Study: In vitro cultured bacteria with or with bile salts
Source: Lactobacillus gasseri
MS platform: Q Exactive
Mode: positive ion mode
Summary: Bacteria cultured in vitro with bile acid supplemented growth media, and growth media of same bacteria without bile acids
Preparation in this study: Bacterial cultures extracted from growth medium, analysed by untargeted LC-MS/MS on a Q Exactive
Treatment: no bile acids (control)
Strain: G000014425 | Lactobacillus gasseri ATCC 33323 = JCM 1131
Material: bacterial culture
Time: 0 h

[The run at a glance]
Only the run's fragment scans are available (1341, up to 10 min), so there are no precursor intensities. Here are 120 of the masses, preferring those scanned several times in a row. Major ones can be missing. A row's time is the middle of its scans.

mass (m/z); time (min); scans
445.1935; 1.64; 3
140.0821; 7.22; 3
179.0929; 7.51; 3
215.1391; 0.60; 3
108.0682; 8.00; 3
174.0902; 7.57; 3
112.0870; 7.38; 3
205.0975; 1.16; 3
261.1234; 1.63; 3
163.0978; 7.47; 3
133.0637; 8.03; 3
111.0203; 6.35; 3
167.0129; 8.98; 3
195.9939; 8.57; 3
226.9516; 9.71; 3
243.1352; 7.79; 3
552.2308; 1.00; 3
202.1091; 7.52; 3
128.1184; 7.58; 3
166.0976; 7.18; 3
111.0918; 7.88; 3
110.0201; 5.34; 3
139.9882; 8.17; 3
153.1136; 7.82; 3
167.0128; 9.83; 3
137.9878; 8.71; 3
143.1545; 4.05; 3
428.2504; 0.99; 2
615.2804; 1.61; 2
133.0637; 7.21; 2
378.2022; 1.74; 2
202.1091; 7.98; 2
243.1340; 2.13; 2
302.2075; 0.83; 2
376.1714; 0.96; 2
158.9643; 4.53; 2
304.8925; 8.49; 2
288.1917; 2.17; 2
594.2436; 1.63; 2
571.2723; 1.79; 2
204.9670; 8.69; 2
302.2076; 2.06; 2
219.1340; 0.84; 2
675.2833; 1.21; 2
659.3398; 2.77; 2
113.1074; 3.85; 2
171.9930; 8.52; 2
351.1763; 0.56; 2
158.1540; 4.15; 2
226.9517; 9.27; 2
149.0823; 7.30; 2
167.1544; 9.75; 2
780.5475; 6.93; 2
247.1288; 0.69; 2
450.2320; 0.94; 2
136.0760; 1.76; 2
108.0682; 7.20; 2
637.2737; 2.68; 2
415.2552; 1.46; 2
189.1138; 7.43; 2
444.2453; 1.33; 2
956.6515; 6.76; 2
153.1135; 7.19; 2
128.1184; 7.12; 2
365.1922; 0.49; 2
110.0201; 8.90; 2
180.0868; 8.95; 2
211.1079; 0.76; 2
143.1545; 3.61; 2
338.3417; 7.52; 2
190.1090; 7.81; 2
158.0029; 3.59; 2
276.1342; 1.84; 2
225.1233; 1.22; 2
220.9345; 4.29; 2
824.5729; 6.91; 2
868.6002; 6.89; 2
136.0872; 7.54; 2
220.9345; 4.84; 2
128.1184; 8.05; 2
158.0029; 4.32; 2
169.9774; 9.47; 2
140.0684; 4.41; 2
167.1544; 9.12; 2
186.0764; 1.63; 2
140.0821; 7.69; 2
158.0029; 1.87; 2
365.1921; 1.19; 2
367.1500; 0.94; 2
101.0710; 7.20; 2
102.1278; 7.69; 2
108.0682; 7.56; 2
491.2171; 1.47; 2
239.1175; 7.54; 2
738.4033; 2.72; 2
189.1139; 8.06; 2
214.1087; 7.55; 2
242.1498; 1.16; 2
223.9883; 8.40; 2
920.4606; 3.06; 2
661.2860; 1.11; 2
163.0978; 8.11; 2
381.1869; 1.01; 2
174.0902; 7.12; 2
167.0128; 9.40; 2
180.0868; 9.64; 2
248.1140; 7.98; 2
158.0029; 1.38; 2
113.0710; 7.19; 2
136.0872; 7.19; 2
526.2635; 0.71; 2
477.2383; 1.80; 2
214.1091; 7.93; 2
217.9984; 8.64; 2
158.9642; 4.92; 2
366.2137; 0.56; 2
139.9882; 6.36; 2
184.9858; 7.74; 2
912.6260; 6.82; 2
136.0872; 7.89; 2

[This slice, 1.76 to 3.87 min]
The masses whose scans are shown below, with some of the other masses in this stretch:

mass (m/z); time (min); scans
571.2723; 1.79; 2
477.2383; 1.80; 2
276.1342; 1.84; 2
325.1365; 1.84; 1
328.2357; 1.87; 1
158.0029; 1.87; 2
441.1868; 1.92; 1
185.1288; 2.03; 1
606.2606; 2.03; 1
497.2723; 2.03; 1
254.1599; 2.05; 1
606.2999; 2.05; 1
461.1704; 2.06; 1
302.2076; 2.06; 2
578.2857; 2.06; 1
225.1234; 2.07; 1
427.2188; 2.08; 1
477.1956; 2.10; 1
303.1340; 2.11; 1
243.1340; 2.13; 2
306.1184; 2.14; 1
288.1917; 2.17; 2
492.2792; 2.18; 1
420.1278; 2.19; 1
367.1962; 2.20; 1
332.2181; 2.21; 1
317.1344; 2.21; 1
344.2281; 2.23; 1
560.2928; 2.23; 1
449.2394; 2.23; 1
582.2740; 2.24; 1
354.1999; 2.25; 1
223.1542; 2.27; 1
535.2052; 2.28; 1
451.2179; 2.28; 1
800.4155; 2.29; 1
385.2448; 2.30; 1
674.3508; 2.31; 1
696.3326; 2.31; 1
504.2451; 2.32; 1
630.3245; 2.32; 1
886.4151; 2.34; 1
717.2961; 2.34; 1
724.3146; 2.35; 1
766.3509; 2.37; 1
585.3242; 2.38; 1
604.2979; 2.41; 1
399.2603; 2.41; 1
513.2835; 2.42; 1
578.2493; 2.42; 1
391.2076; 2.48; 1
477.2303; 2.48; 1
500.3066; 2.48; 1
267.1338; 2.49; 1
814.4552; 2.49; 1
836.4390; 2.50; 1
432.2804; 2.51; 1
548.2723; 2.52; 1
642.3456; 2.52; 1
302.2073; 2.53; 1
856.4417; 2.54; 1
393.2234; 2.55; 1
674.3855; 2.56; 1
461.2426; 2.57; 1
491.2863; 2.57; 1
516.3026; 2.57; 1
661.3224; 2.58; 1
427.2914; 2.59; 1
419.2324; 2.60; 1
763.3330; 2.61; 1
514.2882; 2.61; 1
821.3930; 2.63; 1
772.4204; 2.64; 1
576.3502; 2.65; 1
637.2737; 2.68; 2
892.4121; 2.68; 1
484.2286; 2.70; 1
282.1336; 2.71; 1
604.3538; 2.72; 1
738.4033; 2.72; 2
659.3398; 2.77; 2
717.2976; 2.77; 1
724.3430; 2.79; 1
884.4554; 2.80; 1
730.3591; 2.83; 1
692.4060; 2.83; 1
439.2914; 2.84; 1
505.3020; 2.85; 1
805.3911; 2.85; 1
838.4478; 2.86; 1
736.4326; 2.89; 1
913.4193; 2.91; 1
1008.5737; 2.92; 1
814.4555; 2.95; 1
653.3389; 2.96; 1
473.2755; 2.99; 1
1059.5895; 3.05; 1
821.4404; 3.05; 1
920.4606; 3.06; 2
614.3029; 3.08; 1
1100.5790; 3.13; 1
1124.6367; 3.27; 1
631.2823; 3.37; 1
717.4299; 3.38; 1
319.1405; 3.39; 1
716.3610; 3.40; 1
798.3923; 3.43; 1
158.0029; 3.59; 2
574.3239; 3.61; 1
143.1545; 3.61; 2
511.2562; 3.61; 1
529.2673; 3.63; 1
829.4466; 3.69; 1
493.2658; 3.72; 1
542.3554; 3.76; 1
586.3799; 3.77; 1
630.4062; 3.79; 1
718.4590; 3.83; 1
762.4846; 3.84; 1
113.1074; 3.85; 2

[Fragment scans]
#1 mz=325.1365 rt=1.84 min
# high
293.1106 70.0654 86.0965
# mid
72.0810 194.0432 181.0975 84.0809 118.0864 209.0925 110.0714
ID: Losses from the precursor: CH4O to 293.1106. Low-mass fragments fit 118.0864 C5H12NO2+, 110.0714 C5H8N3+, 86.0965 C5H12N+, 84.0809 C5H10N+, 72.0810 C4H10N+, 70.0654 C4H8N+.

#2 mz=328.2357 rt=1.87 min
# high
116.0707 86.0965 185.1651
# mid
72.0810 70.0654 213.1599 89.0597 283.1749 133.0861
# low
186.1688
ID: Low-mass fragments fit 116.0707 C5H10NO2+, 89.0597 C4H9O2+, 86.0965 C5H12N+, 72.0810 C4H10N+, 70.0654 C4H8N+.

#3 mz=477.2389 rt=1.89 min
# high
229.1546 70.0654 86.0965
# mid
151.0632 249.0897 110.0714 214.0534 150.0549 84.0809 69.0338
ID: Ion C20H37N4O7S+, likely [M+H]+ of C20H36N4O7S; structure open. Confidence 0.89. Likely class: Polypeptides. A better scan would help confirm this.
Peaks:
  69.0338 C4H5O+
  70.0654 C4H8N+
  84.0809 C5H10N+
  86.0965 C5H12N+
  110.0714 C5H8N3+
  150.0549 C8H8NO2+
  151.0632 C8H9NO2+•
  214.0534 C9H12NO3S+
  229.1546 C11H21N2O3+

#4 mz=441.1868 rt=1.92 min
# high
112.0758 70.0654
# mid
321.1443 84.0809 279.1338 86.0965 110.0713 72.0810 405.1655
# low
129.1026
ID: Tentative composition C20H29N2O9+. This spectrum alone may not be enough to confirm it. Confidence 0.58.
Peaks:
  70.0654 C4H8N+
  72.0810 C4H10N+
  84.0809 C5H10N+
  86.0965 C5H12N+
  112.0758 C6H10NO+
  129.1026 C6H13N2O+
  279.1338 C14H19N2O4+
  321.1443 C16H21N2O5+
  405.1655 C20H25N2O7+ (2 H2O lost)
Structure candidates for C20H28N2O9 [M+H]+, most likely first:
  NC(Cc1ccc(O)cc1)C(=O)N1CCCC1C(=O)OCC1OC(O)C(O)C(O)C1O (0.06)
  O=C(O)C1CCCN1C(=O)C(Cc1ccc(O)cc1)NCC1(O)OC(CO)C(O)C1O (in silico) (0.04)
  other (0.90)

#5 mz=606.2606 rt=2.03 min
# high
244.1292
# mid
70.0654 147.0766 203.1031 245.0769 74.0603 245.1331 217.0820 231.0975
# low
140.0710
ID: Ion C24H40N5O13+, likely [M+H]+ of C24H39N5O13; structure open. A better scan would help confirm this. Confidence 0.89.
Peaks:
  70.0654 C4H8N+
  74.0603 C3H8NO+
  140.0710 C7H10NO2+
  147.0766 C5H11N2O3+
  203.1031 C8H15N2O4+
  217.0820 C8H13N2O5+
  231.0975 C9H15N2O5+
  244.1292 C10H18N3O4+
  245.0769 C9H13N2O6+

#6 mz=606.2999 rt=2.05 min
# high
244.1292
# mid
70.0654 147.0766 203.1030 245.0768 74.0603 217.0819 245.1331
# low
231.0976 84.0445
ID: Low-mass fragments fit 147.0766 C5H11N2O3+, 84.0445 C4H6NO+, 74.0603 C3H8NO+, 70.0654 C4H8N+. Formula candidates: C28H45N3NaO10+ 0.09.

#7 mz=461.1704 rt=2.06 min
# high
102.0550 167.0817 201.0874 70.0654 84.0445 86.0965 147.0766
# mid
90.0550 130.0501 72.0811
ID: Ion C18H29N4O8S+, likely [M+H]+ of C18H28N4O8S; structure open. Confidence 0.88.
Peaks:
  70.0654 C4H8N+
  72.0811 C4H10N+
  84.0445 C4H6NO+
  86.0965 C5H12N+
  90.0550 C3H8NO2+
  102.0550 C4H8NO2+
  130.0501 C5H8NO3+
  147.0766 C5H11N2O3+
  167.0817 C8H11N2O2+
  201.0874 C8H13N2O4+
Structure candidates for C18H28N4O8S [M+H]+, most likely first:
  CSCCC(NC(=O)C1CCC(=O)N1)C(=O)NC(CCC(=O)O)C(=O)NC(C)C(=O)O (in silico) (0.13)
  other (0.87)

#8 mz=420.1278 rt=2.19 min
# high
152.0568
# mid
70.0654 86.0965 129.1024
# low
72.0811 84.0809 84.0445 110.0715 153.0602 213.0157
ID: Ion C14H23N5O8P+, likely [M+H]+ of C14H22N5O8P; structure open. Confidence 0.94. Likely class: Purine nucleotides.
Peaks:
  70.0654 C4H8N+
  72.0811 C4H10N+
  84.0445 C4H6NO+
  84.0809 C5H10N+
  86.0965 C5H12N+
  110.0715 C5H8N3+
  129.1024 C6H13N2O+
  152.0568 C5H6N5O+
  213.0157 C5H10O7P+

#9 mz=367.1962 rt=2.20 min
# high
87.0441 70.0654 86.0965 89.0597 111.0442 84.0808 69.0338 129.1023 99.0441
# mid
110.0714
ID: Low-mass fragments fit 129.1023 C6H13N2O+, 111.0442 C6H7O2+, 110.0714 C5H8N3+, 99.0441 C5H7O2+, 89.0597 C4H9O2+, 87.0441 C4H7O2+, 86.0965 C5H12N+, 84.0808 C5H10N+, 70.0654 C4H8N+, 69.0338 C4H5O+.

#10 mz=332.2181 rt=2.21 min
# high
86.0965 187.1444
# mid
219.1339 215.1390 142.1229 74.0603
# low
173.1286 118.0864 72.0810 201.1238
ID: [M+H]+ of C15H29N3O5; a weak lead is Ile-Thr-Val, CCC(C)C(N)C(=O)NC(C(=O)NC(C(=O)O)C(C)C)C(C)O or something close to it. Confidence 0.52. Likely class: Polypeptides.
Peaks:
  72.0810 C4H10N+
  74.0603 C3H8NO+
  86.0965 C5H12N+
  118.0864 C5H12NO2+
  142.1229 C8H16NO+
  173.1286 C8H17N2O2+
  187.1444 C9H19N2O2+
  201.1238 C9H17N2O3+
  215.1390 C10H19N2O3+
  219.1339 C9H19N2O4+
Structure candidates for C15H29N3O5 [M+H]+, most likely first:
  Ile-Thr-Val, CCC(C)C(N)C(=O)NC(C(=O)NC(C(=O)O)C(C)C)C(C)O (0.41)
  Leu-Thr-Val, CC(C)CC(N)C(=O)NC(C(=O)NC(C(=O)O)C(C)C)C(C)O (0.07)
  other (0.52)

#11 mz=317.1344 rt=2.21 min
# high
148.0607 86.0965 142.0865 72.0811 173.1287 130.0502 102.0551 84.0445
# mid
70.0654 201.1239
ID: Ion C13H21N2O7+, likely [M+H]+ of C13H20N2O7; structure open. Confidence 0.97. Likely class: Carboxylic acids and derivatives.
Peaks:
  70.0654 C4H8N+
  72.0811 C4H10N+
  84.0445 C4H6NO+
  86.0965 C5H12N+
  102.0551 C4H8NO2+
  130.0502 C5H8NO3+
  142.0865 C7H12NO2+
  148.0607 C5H10NO4+
  173.1287 C8H17N2O2+
  201.1239 C9H17N2O3+

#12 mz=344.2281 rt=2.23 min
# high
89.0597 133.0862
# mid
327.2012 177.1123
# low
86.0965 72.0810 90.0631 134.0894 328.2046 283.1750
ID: Best structure, with high confidence: heptaethylene glycol, OCCOCCOCCOCCOCCOCCOCCO (C14H30O8, [M+NH4]+). Confidence 0.96. Likely class: Organooxygen compounds.
Peaks:
  89.0597 C4H9O2+
  133.0862 C6H13O3+
  177.1123 C8H17O4+
  327.2012 C14H31O8+ (NH3 lost)
Structure candidates for C14H30O8 [M+NH4]+, most likely first:
  heptaethylene glycol, OCCOCCOCCOCCOCCOCCOCCO (0.96)
  other (0.04)

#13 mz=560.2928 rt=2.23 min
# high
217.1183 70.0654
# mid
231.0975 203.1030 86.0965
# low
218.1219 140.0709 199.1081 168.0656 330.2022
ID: Ion C24H42N5O10+, likely [M+H]+ of C24H41N5O10; structure open. Confidence 0.99. Likely class: Polypeptides.
Peaks:
  70.0654 C4H8N+
  86.0965 C5H12N+
  203.1030 C8H15N2O4+
  217.1183 C9H17N2O4+
  231.0975 C9H15N2O5+
Structure candidates for C24H41N5O10 [M+H]+, most likely first:
  CCC(C)C(NC(=O)C(CCC(=O)O)NC(=O)C(N)C(C)O)C(=O)N1CCCC1C(=O)NC(C(=O)O)C(C)O (in silico) (0.20)
  other (0.80)

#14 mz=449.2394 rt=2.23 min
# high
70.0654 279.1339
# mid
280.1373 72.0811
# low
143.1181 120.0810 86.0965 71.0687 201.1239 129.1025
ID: Ion C22H33N4O6+, likely [M+H]+ of C22H32N4O6; structure open. Confidence 0.97. Likely class: Polypeptides.
Peaks:
  70.0654 C4H8N+
  72.0811 C4H10N+
  86.0965 C5H12N+
  120.0810 C8H10N+
  143.1181 C7H15N2O+
  279.1339 C14H19N2O4+
Structure candidates for C22H32N4O6 [M+H]+, most likely first:
  CCC(C)C(NC(=O)CN)C(=O)N1CCCC1C(=O)NC(Cc1ccc(O)cc1)C(=O)O (in silico) (0.09)
  CC(C)CC(NC(=O)CN)C(=O)N1CCCC1C(=O)NC(Cc1ccc(O)cc1)C(=O)O (in silico) (0.03)
  other (0.88)

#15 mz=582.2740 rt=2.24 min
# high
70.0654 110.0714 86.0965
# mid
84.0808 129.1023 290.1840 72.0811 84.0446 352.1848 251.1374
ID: Appears at about the same time as scan 13, and together they fit one molecule, C24H41N5O10, as [M+H]+ there and [M+Na]+ here. So this ion is probably C24H41N5NaO10+.
Peaks:
  70.0654 C4H8N+
  72.0811 C4H10N+
  84.0446 C4H6NO+
  84.0808 C5H10N+
  86.0965 C5H12N+
  110.0714 C5H8N3+
  129.1023 C6H13N2O+
  251.1374 C11H20N2NaO3+
  290.1840 C14H25N3NaO2+
  352.1848 C15H27N3NaO5+

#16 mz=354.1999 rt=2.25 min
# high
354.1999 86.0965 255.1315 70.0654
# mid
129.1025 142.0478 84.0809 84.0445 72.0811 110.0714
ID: Elutes with scan 10, and the two masses fit one molecule, C15H29N3O5, as [M+H]+ there and [M+Na]+ here. That would make the ion C15H29N3NaO5+.
Peaks:
  70.0654 C4H8N+
  72.0811 C4H10N+
  84.0445 C4H6NO+
  84.0809 C5H10N+
  86.0965 C5H12N+
  110.0714 C5H8N3+
  129.1025 C6H13N2O+
  142.0478 C4H9NNaO3+
  255.1315 C10H20N2NaO4+ (C5H9NO lost)
  354.1999 C15H29N3NaO5+ precursor

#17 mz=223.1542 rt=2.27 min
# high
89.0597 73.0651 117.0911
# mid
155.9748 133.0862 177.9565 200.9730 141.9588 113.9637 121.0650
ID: Low-mass fragments fit 133.0862 C6H13O3+, 117.0911 C6H13O2+, 89.0597 C4H9O2+, 73.0651 C4H9O+.

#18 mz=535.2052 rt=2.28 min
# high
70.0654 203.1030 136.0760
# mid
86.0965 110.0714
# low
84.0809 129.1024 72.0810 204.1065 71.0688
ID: Low-mass fragments fit 136.0760 C8H10NO+, 129.1024 C6H13N2O+, 110.0714 C5H8N3+, 86.0965 C5H12N+, 84.0809 C5H10N+, 72.0810 C4H10N+, 70.0654 C4H8N+.

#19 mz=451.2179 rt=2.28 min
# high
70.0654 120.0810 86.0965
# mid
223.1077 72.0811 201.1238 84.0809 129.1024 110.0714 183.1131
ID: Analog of Glu-Val-Phe (CC(C)C(NC(=O)C(N)CCC(=O)O)C(=O)NC(Cc1ccccc1)C(=O)O); mass difference +57.0215, +C2H3NO. So [M+H]+ of C21H30N4O7. The formula is firmer than the structure.
Peaks:
  70.0654 C4H8N+
  72.0811 C4H10N+
  84.0809 C5H10N+
  86.0965 C5H12N+
  110.0714 C5H8N3+
  120.0810 C8H10N+
  129.1024 C6H13N2O+
  183.1131 C9H15N2O2+
  201.1238 C9H17N2O3+
  223.1077 C11H15N2O3+

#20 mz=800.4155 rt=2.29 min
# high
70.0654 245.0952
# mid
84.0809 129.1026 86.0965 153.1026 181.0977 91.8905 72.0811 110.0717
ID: Low-mass fragments fit 153.1026 C8H13N2O+, 129.1026 C6H13N2O+, 110.0717 C5H8N3+, 86.0965 C5H12N+, 84.0809 C5H10N+, 72.0811 C4H10N+, 70.0654 C4H8N+.

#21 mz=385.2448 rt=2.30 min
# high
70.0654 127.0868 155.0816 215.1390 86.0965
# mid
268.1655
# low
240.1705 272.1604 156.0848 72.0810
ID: Ion C18H33N4O5+, likely [M+H]+ of C18H32N4O5; structure open. Confidence 0.98. Likely class: Polypeptides.
Peaks:
  70.0654 C4H8N+
  72.0810 C4H10N+
  86.0965 C5H12N+
  127.0868 C6H11N2O+
  155.0816 C7H11N2O2+
  215.1390 C10H19N2O3+
  240.1705 C12H22N3O2+
  268.1655 C13H22N3O3+
  272.1604 C12H22N3O4+
Structure candidates for C18H32N4O5 [M+H]+, most likely first:
  CCC(C)C(NC(=O)C1CCCN1C(=O)CN)C(=O)NC(C(=O)O)C(C)C (in silico) (0.13)
  CC(C)CC(NC(=O)C1CCCN1C(=O)CN)C(=O)NC(C(=O)O)C(C)C (in silico) (0.03)
  other (0.84)

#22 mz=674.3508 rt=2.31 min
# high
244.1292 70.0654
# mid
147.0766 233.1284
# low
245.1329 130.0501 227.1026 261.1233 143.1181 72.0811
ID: [M+H]+ of C32H47N7O9; a weak lead is CC(N)C(=O)NC(C(=O)N1CCCC1C(=O)NC(Cc1ccc(O)cc1)C(=O)N1CCCC1C(=O)NC(CCC(N)=O)C(=O)O)C(C)C or something close to it. Confidence 0.56. Likely class: Carboxylic acids and derivatives.
Peaks:
  70.0654 C4H8N+
  130.0501 C5H8NO3+
  143.1181 C7H15N2O+
  147.0766 C5H11N2O3+
  227.1026 C10H15N2O4+
  233.1284 C13H17N2O2+
  244.1292 C10H18N3O4+
  261.1233 C14H17N2O3+

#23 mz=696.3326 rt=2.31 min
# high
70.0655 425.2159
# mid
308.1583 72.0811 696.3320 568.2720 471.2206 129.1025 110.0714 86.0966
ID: Elutes with scan 22, and together they fit one molecule, C32H47N7O9, as [M+H]+ there and [M+Na]+ here. The ion is then C32H47N7NaO9+.
Peaks:
  70.0655 C4H8N+
  72.0811 C4H10N+
  86.0966 C5H12N+
  110.0714 C5H8N3+
  129.1025 C6H13N2O+
  308.1583 C13H23N3NaO4+
  696.3320 C32H47N7NaO9+ precursor
Structure candidates for C32H47N7O9 [M+Na]+, most likely first:
  CC(N)C(=O)NC(C(=O)N1CCCC1C(=O)NC(Cc1ccc(O)cc1)C(=O)N1CCCC1C(=O)NC(CCC(N)=O)C(=O)O)C(C)C (0.12)
  CCC(C)C(NC(=O)CN)C(=O)N1CCCC1C(=O)NC(Cc1ccc(O)cc1)C(=O)N1CCCC1C(=O)NC(CCC(N)=O)C(=O)O (in silico) (0.03)
  other (0.85)

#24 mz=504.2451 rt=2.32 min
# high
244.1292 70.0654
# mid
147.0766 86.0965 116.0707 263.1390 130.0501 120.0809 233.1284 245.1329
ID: The ion is C24H34N5O7+. Confidence 1.00. Likely class: Polypeptides.
Peaks:
  70.0654 C4H8N+
  86.0965 C5H12N+
  116.0707 C5H10NO2+
  120.0809 C8H10N+
  130.0501 C5H8NO3+
  147.0766 C5H11N2O3+
  233.1284 C13H17N2O2+
  244.1292 C10H18N3O4+
  263.1390 C14H19N2O3+

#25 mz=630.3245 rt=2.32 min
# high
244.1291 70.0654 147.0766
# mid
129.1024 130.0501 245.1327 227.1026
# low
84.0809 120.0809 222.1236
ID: Ion C30H44N7O8+, likely [M+H]+ of C30H43N7O8; structure open. Confidence 0.99. Likely class: Polypeptides.
Peaks:
  70.0654 C4H8N+
  84.0809 C5H10N+
  120.0809 C8H10N+
  129.1024 C6H13N2O+
  130.0501 C5H8NO3+
  147.0766 C5H11N2O3+
  222.1236 C11H16N3O2+
  227.1026 C10H15N2O4+
  244.1291 C10H18N3O4+
Structure candidates for C30H43N7O8 [M+H]+, most likely first:
  NCCCCC(NC(=O)C1CCC(=O)N1)C(=O)NC(Cc1ccccc1)C(=O)N1CCCC1C(=O)NC(CCC(N)=O)C(=O)O (in silico) (0.23)
  other (0.77)

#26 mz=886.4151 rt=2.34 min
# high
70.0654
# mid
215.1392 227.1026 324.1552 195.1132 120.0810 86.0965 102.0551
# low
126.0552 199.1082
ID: Tentative composition C37H60N9O16+. Another ion of the same compound would help confirm this. Confidence 0.57.
Peaks:
  70.0654 C4H8N+
  86.0965 C5H12N+
  102.0551 C4H8NO2+
  120.0810 C8H10N+
  126.0552 C6H8NO2+
  195.1132 C10H15N2O2+
  199.1082 C9H15N2O3+
  215.1392 C10H19N2O3+
  227.1026 C10H15N2O4+
  324.1552 C15H22N3O5+

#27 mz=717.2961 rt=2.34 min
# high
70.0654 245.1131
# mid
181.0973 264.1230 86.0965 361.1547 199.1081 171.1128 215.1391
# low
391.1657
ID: Ion C34H45N4O13+, likely [M+H]+ of C34H44N4O13; structure open. Confidence 0.79.
Peaks:
  70.0654 C4H8N+
  86.0965 C5H12N+
  171.1128 C8H15N2O2+
  181.0973 C9H13N2O2+
  199.1081 C9H15N2O3+
  215.1391 C10H19N2O3+
  245.1131 C10H17N2O5+
  264.1230 C14H18NO4+
  361.1547 C22H21N2O3+
  391.1657 C23H23N2O4+
Structure candidates for C34H44N4O13 [M+H]+, most likely first:
  O=C(O)CCC(NC(=O)C1CCCN1C(=O)C(Cc1ccc(O)cc1)NC(=O)C(Cc1ccccc1)NCC(=O)C(O)C(O)C(O)CO)C(=O)O (in silico) (0.16)
  other (0.84)

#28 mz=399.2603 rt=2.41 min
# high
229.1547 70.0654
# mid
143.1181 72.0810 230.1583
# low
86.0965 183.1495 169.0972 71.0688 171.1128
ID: [M+H]+ of C19H34N4O5; a weak lead is CCC(C)C(NC(=O)C1CCCN1C(=O)C(NC(=O)C(C)N)C(C)C)C(=O)O or something close to it. Confidence 0.52.
Peaks:
  70.0654 C4H8N+
  72.0810 C4H10N+
  86.0965 C5H12N+
  143.1181 C7H15N2O+
  169.0972 C8H13N2O2+
  183.1495 C10H19N2O+
  229.1547 C11H21N2O3+
Structure candidates for C19H34N4O5 [M+H]+, most likely first:
  CCC(C)C(NC(=O)C1CCCN1C(=O)C(NC(=O)C(C)N)C(C)C)C(=O)O (0.36)
  CC(C)CC(NC(=O)C1CCCN1C(=O)C(NC(=O)C(C)N)C(C)C)C(=O)O (in silico) (0.03)
  other (0.61)

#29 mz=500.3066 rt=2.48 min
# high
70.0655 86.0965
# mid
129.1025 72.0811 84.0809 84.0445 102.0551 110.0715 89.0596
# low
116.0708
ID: Ion C23H42N5O7+, likely [M+H]+ of C23H41N5O7; structure open. A better scan would help confirm this. Confidence 0.86.
Peaks:
  70.0655 C4H8N+
  72.0811 C4H10N+
  84.0445 C4H6NO+
  84.0809 C5H10N+
  86.0965 C5H12N+
  89.0596 C4H9O2+
  102.0551 C4H8NO2+
  110.0715 C5H8N3+
  116.0708 C5H10NO2+
  129.1025 C6H13N2O+

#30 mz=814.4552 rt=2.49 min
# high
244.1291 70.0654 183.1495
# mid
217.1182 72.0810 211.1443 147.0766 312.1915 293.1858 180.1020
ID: Low-mass fragments fit 147.0766 C5H11N2O3+, 72.0810 C4H10N+, 70.0654 C4H8N+.

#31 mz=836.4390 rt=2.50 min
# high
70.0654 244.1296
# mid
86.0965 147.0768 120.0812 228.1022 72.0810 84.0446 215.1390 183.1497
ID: Low-mass fragments fit 147.0768 C5H11N2O3+, 120.0812 C8H10N+, 86.0965 C5H12N+, 84.0446 C4H6NO+, 72.0810 C4H10N+, 70.0654 C4H8N+.

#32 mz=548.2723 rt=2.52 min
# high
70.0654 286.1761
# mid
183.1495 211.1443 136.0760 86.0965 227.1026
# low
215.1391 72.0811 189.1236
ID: Low-mass fragments fit 136.0760 C8H10NO+, 86.0965 C5H12N+, 72.0811 C4H10N+, 70.0654 C4H8N+.

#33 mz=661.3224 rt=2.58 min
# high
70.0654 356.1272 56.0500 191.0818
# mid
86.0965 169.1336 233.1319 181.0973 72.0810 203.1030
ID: Low-mass fragments fit 169.1336 C9H17N2O+, 86.0965 C5H12N+, 72.0810 C4H10N+, 70.0654 C4H8N+, 56.0500 C3H6N+.

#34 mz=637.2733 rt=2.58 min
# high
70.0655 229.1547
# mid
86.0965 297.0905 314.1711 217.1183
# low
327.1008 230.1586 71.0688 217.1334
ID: Low-mass fragments fit 86.0965 C5H12N+, 70.0655 C4H8N+.

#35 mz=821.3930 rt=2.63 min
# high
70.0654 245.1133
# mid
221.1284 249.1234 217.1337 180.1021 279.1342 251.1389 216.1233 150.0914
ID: Tentative composition C38H57N6O14+. Confidence 0.72.
Peaks:
  70.0654 C4H8N+
  150.0914 C9H12NO+
  180.1021 C10H14NO2+
  216.1233 C10H18NO4+
  217.1337 C13H17N2O+
  221.1284 C12H17N2O2+
  245.1133 C10H17N2O5+
  249.1234 C13H17N2O3+
  251.1389 C13H19N2O3+
  279.1342 C14H19N2O4+

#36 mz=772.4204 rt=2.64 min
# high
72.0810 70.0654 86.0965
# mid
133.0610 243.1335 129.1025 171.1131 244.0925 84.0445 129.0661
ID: Tentative composition C33H58N9O12+. Confidence 0.59.
Peaks:
  70.0654 C4H8N+
  72.0810 C4H10N+
  84.0445 C4H6NO+
  86.0965 C5H12N+
  129.0661 C5H9N2O2+
  129.1025 C6H13N2O+
  133.0610 C4H9N2O3+
  171.1131 C8H15N2O2+
  243.1335 C11H19N2O4+
  244.0925 C9H14N3O5+

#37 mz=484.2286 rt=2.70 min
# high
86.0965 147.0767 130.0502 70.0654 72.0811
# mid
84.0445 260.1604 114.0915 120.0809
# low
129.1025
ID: Formula candidates: C22H34N3O9+ 0.52. Top candidate: [M+H]+ of C22H33N3O9. Under C22H34N3O9+: assigned ions: 260.1604 C11H22N3O4+, 147.0767 C5H11N2O3+, 130.0502 C5H8NO3+, 129.1025 C6H13N2O+, 120.0809 C8H10N+, 114.0915 C6H12NO+, 86.0965 C5H12N+, 84.0445 C4H6NO+, 72.0811 C4H10N+, 70.0654 C4H8N+.

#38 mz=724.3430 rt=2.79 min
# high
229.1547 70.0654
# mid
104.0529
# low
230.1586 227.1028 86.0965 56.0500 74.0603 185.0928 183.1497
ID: Low-mass fragments fit 86.0965 C5H12N+, 70.0654 C4H8N+, 56.0500 C3H6N+.

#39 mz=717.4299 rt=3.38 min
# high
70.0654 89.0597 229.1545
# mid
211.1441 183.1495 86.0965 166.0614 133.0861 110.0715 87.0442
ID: Low-mass fragments fit 133.0861 C6H13O3+, 110.0715 C5H8N3+, 89.0597 C4H9O2+, 87.0442 C4H7O2+, 86.0965 C5H12N+, 70.0654 C4H8N+.

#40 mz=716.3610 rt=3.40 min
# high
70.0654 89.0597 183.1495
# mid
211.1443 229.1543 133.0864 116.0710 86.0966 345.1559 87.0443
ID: Low-mass fragments fit 133.0864 C6H13O3+, 116.0710 C5H10NO2+, 89.0597 C4H9O2+, 87.0443 C4H7O2+, 86.0966 C5H12N+, 70.0654 C4H8N+.

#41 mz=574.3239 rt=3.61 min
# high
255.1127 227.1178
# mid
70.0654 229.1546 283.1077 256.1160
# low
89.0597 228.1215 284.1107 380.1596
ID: Low-mass fragments fit 89.0597 C4H9O2+, 70.0654 C4H8N+.

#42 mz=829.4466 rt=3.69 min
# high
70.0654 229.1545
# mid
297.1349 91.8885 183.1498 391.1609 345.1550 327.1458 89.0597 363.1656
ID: Low-mass fragments fit 89.0597 C4H9O2+, 70.0654 C4H8N+.

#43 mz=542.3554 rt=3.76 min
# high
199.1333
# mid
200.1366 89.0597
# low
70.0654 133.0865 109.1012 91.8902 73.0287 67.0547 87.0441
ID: Ion C25H52NO11+, likely [M+NH4]+ of C25H48O11; structure open. Confidence 0.73.
Peaks:
  89.0597 C4H9O2+
  109.1012 C8H13+
  133.0865 C6H13O3+
  199.1333 C11H19O3+

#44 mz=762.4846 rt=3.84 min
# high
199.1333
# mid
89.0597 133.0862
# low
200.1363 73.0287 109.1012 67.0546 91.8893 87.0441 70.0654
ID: Tentative composition C35H72NO16+. Confidence 0.57.
Peaks:
  67.0546 C5H7+
  73.0287 C3H5O2+
  87.0441 C4H7O2+
  89.0597 C4H9O2+
  109.1012 C8H13+
  133.0862 C6H13O3+
  199.1333 C11H19O3+

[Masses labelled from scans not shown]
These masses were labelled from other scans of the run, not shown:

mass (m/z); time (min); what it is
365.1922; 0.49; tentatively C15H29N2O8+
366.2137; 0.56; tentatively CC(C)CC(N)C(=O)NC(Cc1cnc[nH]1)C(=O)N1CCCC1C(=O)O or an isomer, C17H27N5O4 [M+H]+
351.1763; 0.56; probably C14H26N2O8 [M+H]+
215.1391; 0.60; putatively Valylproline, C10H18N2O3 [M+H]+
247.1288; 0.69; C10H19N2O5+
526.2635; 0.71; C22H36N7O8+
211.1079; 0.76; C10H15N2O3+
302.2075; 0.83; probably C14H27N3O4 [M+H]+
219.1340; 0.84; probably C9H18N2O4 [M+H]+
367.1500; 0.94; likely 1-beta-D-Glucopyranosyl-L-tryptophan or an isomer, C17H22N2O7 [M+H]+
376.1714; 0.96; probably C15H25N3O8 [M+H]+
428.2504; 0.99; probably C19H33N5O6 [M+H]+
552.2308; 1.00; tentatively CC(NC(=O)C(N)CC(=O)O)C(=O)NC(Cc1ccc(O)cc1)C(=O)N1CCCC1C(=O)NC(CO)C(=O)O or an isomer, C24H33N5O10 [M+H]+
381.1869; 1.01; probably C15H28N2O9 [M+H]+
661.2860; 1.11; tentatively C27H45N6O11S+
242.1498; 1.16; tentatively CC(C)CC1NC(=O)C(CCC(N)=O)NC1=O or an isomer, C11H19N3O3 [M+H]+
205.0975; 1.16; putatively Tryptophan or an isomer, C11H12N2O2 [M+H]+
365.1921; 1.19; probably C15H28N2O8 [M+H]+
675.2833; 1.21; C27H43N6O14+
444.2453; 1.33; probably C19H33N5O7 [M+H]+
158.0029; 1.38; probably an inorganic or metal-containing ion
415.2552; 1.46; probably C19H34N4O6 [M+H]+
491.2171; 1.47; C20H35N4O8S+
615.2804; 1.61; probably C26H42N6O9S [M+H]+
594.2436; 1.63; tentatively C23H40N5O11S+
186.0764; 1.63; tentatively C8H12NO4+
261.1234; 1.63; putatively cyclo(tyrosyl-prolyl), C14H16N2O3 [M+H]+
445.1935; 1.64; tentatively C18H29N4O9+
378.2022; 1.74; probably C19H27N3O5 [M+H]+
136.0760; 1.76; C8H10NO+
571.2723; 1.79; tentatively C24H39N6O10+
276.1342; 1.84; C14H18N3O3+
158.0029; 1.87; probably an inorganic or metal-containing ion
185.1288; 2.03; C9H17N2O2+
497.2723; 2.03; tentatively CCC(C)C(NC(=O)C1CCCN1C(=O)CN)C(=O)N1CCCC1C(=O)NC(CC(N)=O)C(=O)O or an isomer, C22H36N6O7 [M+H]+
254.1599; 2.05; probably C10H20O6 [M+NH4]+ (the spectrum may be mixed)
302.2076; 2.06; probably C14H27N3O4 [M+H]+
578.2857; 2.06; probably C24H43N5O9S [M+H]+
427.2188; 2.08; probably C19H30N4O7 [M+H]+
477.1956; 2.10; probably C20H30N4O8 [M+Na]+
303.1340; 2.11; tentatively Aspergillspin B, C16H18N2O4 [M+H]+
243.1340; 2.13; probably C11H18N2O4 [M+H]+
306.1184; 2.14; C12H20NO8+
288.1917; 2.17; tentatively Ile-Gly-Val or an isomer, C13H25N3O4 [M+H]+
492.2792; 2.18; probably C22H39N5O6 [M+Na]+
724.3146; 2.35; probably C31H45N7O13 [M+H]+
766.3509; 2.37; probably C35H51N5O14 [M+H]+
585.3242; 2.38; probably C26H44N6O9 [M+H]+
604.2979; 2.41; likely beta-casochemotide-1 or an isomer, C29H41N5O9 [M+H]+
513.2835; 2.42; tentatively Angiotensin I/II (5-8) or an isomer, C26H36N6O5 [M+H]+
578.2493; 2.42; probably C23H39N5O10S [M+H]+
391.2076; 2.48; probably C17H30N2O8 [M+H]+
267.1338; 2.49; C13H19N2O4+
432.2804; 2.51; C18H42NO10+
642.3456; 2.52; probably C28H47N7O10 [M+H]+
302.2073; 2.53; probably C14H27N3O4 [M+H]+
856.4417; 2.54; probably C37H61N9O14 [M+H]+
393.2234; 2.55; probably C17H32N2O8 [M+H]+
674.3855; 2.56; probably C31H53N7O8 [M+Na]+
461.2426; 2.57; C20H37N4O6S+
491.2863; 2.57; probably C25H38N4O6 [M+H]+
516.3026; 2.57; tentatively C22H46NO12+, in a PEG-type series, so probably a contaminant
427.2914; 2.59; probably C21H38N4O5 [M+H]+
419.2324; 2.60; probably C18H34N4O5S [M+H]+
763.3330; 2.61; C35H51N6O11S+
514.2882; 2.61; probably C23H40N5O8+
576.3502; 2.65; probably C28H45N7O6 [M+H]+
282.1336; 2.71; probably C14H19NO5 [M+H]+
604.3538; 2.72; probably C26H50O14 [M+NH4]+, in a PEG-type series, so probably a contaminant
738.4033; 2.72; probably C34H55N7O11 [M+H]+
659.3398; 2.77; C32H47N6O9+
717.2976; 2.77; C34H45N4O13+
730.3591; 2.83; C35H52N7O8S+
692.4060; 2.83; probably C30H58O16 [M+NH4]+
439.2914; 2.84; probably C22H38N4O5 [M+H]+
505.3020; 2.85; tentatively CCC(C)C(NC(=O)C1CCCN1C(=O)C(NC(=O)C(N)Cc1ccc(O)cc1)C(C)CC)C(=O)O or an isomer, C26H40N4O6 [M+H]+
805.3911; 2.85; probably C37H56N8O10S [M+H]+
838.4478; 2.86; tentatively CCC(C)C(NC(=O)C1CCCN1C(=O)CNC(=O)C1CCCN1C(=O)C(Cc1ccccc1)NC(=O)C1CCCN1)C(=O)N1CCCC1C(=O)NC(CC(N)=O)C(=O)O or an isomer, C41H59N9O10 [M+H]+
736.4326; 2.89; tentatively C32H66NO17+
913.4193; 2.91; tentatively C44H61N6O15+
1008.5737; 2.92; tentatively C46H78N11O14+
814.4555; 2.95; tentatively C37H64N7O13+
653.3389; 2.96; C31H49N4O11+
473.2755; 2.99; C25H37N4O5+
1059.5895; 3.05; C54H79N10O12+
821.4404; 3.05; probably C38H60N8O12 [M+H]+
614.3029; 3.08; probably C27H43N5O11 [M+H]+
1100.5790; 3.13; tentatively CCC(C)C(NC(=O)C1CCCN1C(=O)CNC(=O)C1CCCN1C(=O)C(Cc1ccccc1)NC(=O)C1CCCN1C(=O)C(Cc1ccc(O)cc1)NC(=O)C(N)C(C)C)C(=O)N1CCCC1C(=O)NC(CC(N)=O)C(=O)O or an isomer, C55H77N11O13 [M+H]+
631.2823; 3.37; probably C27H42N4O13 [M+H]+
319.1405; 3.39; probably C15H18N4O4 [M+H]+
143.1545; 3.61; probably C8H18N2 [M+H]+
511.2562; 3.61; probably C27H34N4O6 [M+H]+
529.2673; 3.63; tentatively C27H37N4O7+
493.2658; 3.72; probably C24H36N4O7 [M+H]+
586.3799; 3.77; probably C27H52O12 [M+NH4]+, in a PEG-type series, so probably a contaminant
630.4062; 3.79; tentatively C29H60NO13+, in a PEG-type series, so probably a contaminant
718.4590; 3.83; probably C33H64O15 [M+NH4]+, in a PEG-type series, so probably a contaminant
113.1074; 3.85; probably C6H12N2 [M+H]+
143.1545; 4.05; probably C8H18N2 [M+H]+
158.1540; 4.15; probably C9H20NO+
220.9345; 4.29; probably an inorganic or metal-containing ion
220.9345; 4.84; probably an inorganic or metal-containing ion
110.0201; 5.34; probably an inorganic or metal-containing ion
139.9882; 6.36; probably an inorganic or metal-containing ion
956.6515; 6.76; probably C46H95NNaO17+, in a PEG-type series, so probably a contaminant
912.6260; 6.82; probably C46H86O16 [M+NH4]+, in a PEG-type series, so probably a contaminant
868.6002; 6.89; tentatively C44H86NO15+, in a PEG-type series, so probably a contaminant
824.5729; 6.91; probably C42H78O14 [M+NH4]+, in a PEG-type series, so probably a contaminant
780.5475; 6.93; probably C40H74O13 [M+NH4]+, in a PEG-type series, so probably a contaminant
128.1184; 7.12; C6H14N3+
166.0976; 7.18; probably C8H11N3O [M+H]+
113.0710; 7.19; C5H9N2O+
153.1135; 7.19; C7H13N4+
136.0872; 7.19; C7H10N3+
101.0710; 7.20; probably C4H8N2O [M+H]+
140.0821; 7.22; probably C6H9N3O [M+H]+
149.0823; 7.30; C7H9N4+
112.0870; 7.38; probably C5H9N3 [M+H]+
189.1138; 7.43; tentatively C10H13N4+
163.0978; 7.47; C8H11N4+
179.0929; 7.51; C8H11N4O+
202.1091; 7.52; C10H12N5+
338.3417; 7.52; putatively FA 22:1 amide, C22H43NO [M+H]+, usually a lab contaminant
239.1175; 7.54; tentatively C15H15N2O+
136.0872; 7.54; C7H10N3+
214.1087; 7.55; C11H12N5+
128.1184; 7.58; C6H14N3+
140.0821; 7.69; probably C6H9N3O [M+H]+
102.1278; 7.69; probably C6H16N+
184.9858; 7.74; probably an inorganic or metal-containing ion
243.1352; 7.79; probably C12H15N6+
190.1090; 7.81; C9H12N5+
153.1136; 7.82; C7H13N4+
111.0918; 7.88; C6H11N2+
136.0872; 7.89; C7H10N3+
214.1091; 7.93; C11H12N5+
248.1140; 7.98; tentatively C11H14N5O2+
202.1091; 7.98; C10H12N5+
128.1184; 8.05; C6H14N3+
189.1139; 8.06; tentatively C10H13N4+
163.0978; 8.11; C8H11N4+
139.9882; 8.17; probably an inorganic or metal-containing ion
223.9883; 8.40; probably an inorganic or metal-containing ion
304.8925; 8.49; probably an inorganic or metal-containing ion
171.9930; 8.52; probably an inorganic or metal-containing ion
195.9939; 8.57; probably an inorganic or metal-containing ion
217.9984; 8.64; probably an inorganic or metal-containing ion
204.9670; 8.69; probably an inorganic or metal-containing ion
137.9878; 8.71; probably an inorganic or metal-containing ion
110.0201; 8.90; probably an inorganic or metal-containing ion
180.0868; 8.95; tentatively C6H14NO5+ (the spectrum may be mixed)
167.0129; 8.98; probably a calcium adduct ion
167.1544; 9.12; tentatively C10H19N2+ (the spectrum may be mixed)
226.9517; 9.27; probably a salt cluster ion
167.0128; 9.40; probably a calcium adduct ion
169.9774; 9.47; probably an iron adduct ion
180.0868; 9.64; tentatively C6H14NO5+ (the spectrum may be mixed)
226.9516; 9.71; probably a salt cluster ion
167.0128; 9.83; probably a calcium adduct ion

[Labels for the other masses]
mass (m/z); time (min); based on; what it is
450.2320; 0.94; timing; probably [M+Na]+ of the molecule that gives 428.2504 (C19H33N5O6)
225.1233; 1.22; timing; probably [M+H-NH3]+ of the molecule that gives 242.1498 (tentatively CC(C)CC1NC(=O)C(CCC(N)=O)NC1=O or an isomer)
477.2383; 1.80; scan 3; probably C20H36N4O7S [M+H]+
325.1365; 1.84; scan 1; unlabelled
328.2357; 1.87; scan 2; unlabelled
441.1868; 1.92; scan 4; tentatively C20H29N2O9+
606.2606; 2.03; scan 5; probably C24H39N5O13 [M+H]+
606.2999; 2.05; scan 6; unlabelled
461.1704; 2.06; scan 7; probably C18H28N4O8S [M+H]+
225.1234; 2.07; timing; probably [M+H-H2O]+ of the molecule that gives 243.1340 (C11H18N2O4)
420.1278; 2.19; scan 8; probably C14H22N5O8P [M+H]+
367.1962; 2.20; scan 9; unlabelled
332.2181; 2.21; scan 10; tentatively Ile-Thr-Val or an isomer, C15H29N3O5 [M+H]+
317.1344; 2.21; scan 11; probably C13H20N2O7 [M+H]+
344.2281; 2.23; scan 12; heptaethylene glycol, C14H30O8 [M+NH4]+, usually a lab contaminant
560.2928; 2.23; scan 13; probably C24H41N5O10 [M+H]+
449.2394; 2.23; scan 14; probably C22H32N4O6 [M+H]+
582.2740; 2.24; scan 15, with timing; probably [M+Na]+ of the molecule that gives 560.2928 (C24H41N5O10)
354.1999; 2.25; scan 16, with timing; probably [M+Na]+ of the molecule that gives 332.2181 (tentatively Ile-Thr-Val or an isomer)
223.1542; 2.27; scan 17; unlabelled
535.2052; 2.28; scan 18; unlabelled
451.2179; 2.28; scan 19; probably C21H30N4O7 [M+H]+
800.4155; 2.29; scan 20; unlabelled
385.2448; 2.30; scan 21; probably C18H32N4O5 [M+H]+
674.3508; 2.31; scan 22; tentatively CC(N)C(=O)NC(C(=O)N1CCCC1C(=O)NC(Cc1ccc(O)cc1)C(=O)N1CCCC1C(=O)NC(CCC(N)=O)C(=O)O)C(C)C or an isomer, C32H47N7O9 [M+H]+
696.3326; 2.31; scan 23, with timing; probably [M+Na]+ of the molecule that gives 674.3508 (C32H47N7O9)
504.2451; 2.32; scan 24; C24H34N5O7+
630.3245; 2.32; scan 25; probably C30H43N7O8 [M+H]+
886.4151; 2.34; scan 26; tentatively C37H60N9O16+
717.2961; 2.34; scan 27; probably C34H44N4O13 [M+H]+
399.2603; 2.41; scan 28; tentatively CCC(C)C(NC(=O)C1CCCN1C(=O)C(NC(=O)C(C)N)C(C)C)C(=O)O or an isomer, C19H34N4O5 [M+H]+
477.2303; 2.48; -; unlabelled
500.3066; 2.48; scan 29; probably C23H41N5O7 [M+H]+
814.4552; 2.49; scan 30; unlabelled
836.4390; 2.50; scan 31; unlabelled
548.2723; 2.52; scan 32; unlabelled
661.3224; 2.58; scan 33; unlabelled
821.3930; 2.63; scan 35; tentatively C38H57N6O14+
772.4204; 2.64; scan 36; tentatively C33H58N9O12+
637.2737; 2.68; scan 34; unlabelled
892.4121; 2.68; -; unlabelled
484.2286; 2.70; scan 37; unlabelled
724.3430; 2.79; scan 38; unlabelled
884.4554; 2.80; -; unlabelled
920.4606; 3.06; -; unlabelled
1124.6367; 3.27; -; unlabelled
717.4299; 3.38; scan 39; unlabelled
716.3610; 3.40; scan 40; unlabelled
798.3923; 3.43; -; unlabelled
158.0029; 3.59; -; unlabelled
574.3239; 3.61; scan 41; unlabelled
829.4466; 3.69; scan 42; unlabelled
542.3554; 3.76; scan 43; probably C25H48O11 [M+NH4]+, in a PEG-type series, so probably a contaminant
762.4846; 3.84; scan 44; tentatively C35H72NO16+, in a PEG-type series, so probably a contaminant
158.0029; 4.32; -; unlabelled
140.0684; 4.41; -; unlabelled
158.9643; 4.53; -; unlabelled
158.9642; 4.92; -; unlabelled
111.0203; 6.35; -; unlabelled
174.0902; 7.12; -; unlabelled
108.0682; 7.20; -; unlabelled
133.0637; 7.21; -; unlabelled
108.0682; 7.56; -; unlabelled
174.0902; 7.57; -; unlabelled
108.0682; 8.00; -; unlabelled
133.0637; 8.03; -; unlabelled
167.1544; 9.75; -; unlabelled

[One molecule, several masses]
- At 0.99 min, 2 masses probably come from one molecule, C19H33N5O6: 428.2504 [M+H]+ and 450.2320 [M+Na]+.
- At 1.16 min, 2 masses probably come from one molecule, tentatively CC(C)CC1NC(=O)C(CCC(N)=O)NC1=O or an isomer (C11H19N3O3): 242.1498 [M+H]+ and 225.1233 [M+H-NH3]+.
- At 2.13 min, 2 masses probably come from one molecule, C11H18N2O4: 243.1340 [M+H]+ and 225.1234 [M+H-H2O]+.
- At 2.21 min, 2 masses probably come from one molecule, tentatively Ile-Thr-Val or an isomer (C15H29N3O5): 332.2181 [M+H]+ and 354.1999 [M+Na]+.
- At 2.23 min, 2 masses probably come from one molecule, C24H41N5O10: 560.2928 [M+H]+ and 582.2740 [M+Na]+.
- At 2.31 min, 2 masses probably come from one molecule, tentatively CC(N)C(=O)NC(C(=O)N1CCCC1C(=O)NC(Cc1ccc(O)cc1)C(=O)N1CCCC1C(=O)NC(CCC(N)=O)C(=O)O)C(C)C or an isomer (C32H47N7O9): 674.3508 [M+H]+ and 696.3326 [M+Na]+.